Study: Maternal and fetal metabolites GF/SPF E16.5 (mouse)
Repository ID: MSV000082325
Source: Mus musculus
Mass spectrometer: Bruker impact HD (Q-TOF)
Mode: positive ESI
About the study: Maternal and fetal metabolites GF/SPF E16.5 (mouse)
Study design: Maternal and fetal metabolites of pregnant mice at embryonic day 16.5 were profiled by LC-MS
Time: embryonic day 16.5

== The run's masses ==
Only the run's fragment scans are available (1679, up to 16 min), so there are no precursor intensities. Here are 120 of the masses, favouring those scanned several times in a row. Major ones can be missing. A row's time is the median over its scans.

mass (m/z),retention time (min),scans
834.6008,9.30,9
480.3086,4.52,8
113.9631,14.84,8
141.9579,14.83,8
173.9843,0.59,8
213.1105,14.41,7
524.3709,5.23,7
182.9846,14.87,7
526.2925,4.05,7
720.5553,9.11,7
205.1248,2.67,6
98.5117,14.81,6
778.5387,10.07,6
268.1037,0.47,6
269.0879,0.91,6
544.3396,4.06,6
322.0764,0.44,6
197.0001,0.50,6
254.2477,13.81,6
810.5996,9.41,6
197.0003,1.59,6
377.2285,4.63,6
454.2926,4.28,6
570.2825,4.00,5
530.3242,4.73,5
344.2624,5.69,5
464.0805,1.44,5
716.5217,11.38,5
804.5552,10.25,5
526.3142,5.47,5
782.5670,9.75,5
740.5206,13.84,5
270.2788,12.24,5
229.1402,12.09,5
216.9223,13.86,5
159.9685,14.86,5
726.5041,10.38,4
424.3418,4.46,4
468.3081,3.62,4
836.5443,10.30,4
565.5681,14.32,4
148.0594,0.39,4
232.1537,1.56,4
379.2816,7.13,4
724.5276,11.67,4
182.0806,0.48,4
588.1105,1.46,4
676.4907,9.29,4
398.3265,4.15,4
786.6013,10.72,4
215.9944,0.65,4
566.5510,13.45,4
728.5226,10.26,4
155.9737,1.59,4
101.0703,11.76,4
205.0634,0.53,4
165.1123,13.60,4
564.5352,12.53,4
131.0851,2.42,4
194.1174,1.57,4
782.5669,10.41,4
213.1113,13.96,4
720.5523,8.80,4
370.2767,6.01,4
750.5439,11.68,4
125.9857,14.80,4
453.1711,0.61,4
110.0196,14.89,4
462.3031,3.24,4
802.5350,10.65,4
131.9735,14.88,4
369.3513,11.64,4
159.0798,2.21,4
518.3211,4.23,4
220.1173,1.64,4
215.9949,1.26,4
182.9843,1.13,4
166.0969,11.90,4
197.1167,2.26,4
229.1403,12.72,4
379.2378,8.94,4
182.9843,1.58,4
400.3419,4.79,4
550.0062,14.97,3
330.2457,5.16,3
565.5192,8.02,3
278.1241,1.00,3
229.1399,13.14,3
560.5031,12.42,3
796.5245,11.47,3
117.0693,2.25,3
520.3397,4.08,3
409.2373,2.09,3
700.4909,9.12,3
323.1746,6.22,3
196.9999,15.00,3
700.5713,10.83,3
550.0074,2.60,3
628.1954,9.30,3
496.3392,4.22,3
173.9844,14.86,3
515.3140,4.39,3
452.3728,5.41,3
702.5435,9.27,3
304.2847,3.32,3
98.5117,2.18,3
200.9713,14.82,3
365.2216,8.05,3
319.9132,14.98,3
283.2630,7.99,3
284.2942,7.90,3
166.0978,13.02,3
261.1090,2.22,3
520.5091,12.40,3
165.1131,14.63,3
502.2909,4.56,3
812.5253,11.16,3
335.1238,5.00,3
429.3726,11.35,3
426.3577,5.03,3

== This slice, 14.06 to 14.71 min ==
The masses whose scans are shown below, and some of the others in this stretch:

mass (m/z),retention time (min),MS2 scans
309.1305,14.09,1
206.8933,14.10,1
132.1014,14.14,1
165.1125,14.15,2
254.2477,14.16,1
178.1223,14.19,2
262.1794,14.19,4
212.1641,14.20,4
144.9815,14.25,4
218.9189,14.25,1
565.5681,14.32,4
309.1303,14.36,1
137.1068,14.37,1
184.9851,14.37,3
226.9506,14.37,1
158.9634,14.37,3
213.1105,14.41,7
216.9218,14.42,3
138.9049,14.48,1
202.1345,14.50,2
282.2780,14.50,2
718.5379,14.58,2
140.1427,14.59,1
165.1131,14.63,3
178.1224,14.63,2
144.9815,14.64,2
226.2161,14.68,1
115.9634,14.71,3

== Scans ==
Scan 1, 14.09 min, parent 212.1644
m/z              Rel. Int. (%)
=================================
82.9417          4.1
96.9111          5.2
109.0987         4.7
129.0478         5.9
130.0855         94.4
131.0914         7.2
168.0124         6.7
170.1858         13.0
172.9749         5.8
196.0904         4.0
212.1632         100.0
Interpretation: C12H22NO2+; most likely C12H21NO2 as [M+H]+. No structure assigned. This scan alone may not settle the call.
Peak formulas, by exact mass: m/z 212.1632 C12H22NO2+ precursor; m/z 130.0855 C6H12NO2+ loss of C6H10

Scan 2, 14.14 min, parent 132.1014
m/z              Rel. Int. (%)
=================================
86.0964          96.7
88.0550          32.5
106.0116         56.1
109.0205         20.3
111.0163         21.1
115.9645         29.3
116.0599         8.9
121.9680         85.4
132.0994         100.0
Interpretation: Mass differences fit CH2O2 to 86.0964. Low-mass fragments fit 86.0964 C5H12N+. Often a marker: 86.0964 (leucine or isoleucine immonium); isomers are possible.

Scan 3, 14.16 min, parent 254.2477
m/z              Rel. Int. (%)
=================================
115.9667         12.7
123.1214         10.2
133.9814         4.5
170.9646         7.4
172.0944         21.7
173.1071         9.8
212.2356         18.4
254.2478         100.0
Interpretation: Mass differences fit C2H2O to 212.2356.

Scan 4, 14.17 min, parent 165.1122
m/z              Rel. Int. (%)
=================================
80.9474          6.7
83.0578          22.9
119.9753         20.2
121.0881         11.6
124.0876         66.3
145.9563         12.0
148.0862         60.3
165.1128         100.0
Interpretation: Mass differences fit NH3 to 148.0862. Low-mass fragments fit 148.0862 C8H10N3+.

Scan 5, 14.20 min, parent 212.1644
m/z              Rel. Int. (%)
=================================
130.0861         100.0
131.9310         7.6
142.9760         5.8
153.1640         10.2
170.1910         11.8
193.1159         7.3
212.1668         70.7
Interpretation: Low-mass fragments fit 130.0861 C6H12NO2+. Formula candidates: C12H22NO2+ 0.30.

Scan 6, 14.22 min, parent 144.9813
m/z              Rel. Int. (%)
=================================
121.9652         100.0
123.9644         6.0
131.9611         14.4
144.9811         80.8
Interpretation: Likely inorganic or metal-containing ion.

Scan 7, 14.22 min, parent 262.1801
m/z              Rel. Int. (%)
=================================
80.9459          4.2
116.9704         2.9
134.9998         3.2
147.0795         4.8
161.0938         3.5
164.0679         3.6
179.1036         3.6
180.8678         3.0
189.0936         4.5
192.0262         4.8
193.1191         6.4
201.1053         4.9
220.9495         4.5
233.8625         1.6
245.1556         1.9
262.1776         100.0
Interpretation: Best ion formula, uncertain: C16H24NO2+.

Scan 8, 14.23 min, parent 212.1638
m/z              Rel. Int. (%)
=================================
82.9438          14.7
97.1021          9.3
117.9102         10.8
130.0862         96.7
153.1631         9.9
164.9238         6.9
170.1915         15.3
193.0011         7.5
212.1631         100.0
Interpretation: C12H22NO2+; most likely C12H21NO2 as [M+H]+. No structure assigned. This scan alone may not settle the call.
Peak formulas, by exact mass: m/z 212.1631 C12H22NO2+ precursor; m/z 153.1631 C11H21+ loss of CHNO2; m/z 130.0862 C6H12NO2+ loss of C6H10

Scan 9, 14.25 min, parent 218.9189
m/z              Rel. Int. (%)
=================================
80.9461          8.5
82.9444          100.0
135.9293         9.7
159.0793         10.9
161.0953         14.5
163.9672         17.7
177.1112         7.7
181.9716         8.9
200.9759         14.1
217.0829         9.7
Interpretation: Likely inorganic or metal-containing ion.

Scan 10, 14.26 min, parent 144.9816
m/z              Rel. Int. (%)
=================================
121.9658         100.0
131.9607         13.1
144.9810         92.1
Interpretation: Likely inorganic or metal-containing ion.

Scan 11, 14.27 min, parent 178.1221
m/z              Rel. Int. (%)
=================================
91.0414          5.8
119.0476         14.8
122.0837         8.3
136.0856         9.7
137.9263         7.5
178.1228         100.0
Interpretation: Ion formula C11H16NO+; adduct and structure open. This scan alone may not settle the call.

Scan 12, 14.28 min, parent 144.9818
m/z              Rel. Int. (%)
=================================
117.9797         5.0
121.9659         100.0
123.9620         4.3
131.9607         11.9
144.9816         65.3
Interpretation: Likely inorganic or metal-containing ion.

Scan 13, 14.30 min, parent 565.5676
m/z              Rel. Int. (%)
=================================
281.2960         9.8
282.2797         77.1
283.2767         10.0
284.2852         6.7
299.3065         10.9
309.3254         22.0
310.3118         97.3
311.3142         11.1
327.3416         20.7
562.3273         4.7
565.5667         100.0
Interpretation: Best ion formula, uncertain: C36H73N2O2+. The call may need more than this one scan.

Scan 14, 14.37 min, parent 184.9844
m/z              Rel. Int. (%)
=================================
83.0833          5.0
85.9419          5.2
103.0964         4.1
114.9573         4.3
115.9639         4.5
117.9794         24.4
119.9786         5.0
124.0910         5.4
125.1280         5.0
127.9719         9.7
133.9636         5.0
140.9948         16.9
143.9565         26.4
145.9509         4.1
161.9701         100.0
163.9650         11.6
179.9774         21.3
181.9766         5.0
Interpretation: Likely inorganic or metal-containing ion.

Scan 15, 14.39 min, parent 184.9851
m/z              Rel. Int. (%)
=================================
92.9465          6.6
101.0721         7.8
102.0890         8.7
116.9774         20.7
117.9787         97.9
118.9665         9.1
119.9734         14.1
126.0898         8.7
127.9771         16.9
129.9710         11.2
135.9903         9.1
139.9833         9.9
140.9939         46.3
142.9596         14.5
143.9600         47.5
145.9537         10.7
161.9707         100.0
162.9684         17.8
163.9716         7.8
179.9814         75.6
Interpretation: Likely inorganic or metal-containing ion.

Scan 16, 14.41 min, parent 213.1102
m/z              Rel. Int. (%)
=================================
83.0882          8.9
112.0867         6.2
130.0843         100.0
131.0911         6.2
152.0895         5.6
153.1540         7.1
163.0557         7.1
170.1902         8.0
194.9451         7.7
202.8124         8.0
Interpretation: Low-mass fragments fit 112.0867 C5H10N3+.

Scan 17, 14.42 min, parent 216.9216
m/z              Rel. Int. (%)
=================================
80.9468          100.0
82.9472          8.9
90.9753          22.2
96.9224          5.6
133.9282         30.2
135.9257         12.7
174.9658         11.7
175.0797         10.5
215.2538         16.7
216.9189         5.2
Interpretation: Likely inorganic or metal-containing ion.

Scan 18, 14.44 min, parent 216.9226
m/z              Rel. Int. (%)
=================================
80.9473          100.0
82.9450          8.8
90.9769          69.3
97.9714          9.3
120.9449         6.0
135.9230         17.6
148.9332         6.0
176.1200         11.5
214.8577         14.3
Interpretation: Likely inorganic or metal-containing ion.

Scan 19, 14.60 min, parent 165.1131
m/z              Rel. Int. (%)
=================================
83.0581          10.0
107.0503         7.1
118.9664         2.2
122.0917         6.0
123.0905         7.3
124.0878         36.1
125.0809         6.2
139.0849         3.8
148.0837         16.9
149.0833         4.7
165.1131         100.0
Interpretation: Ion formula C8H13N4+; adduct and structure open. This scan alone may not settle the call.

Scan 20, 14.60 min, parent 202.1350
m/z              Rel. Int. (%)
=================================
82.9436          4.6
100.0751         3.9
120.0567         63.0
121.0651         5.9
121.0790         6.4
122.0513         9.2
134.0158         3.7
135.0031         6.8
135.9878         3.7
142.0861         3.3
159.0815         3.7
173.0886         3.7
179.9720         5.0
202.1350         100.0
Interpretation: No confident match or formula.

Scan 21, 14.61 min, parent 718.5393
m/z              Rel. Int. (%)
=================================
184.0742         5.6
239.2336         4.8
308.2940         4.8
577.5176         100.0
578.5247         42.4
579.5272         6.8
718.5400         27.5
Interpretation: Ion formula C39H77NO8P+; adduct and structure open. Likely class: Glycerophospholipids.
Peak formulas, by exact mass: m/z 718.5400 C39H77NO8P+ precursor; m/z 578.5247 C33H73NO4P+ loss of C6H4O4; m/z 577.5176 C37H69O4+ loss of C2H8NO4P; m/z 308.2940 C20H38NO+

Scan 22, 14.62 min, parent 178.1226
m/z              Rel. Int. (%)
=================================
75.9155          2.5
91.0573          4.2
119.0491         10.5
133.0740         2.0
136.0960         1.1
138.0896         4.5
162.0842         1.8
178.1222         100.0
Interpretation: Ion formula C11H16NO+; adduct and structure open.

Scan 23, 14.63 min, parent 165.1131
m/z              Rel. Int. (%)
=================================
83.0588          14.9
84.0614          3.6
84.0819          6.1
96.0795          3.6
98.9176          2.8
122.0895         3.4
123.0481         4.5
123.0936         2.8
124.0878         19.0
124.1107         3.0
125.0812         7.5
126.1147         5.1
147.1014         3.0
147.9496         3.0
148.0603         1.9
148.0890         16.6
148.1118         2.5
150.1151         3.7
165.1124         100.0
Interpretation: Ion formula C8H13N4+; adduct and structure open. This scan alone may not settle the call.

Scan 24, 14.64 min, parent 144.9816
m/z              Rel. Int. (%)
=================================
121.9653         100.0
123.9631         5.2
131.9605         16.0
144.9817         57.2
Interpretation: Likely inorganic or metal-containing ion.

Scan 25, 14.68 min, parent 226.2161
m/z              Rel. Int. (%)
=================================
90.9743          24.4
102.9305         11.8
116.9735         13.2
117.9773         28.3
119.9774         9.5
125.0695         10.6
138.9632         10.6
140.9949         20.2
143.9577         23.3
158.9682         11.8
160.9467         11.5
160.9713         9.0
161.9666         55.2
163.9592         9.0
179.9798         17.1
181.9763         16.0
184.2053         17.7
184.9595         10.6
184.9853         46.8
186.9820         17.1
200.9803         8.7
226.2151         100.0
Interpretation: Mass differences fit C2H2O to 184.2053.

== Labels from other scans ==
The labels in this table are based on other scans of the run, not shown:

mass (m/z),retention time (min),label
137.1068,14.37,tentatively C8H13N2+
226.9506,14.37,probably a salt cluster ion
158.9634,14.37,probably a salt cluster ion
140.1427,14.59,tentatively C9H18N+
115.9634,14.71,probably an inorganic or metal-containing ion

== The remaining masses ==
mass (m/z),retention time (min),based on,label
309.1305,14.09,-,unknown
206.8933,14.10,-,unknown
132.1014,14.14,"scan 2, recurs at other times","unknown (perhaps background, or a peak's tail)"
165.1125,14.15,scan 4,unknown
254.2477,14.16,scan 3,unknown
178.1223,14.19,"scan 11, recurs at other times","probably C11H16NO+ (perhaps background, or a peak's tail)"
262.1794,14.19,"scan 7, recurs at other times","tentatively C16H24NO2+ (perhaps background, or a peak's tail)"
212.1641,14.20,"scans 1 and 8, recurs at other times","probably C12H21NO2 [M+H]+ (perhaps background, or a peak's tail)"
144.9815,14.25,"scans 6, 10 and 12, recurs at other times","probably an inorganic or metal-containing ion (perhaps background, or a peak's tail)"
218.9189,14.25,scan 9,probably an inorganic or metal-containing ion
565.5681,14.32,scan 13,tentatively C36H73N2O2+
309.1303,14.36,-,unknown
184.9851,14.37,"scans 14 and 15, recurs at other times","probably an inorganic or metal-containing ion (perhaps background, or a peak's tail)"
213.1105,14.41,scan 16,unknown
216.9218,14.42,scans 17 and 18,probably an inorganic or metal-containing ion
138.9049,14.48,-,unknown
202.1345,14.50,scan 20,unknown
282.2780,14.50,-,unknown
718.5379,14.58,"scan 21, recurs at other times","C39H77NO8P+ (perhaps background, or a peak's tail)"
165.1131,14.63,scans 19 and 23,probably C8H13N4+
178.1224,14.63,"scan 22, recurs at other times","probably C11H16NO+ (perhaps background, or a peak's tail)"
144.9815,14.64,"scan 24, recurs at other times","probably an inorganic or metal-containing ion (perhaps background, or a peak's tail)"
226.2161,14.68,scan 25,unknown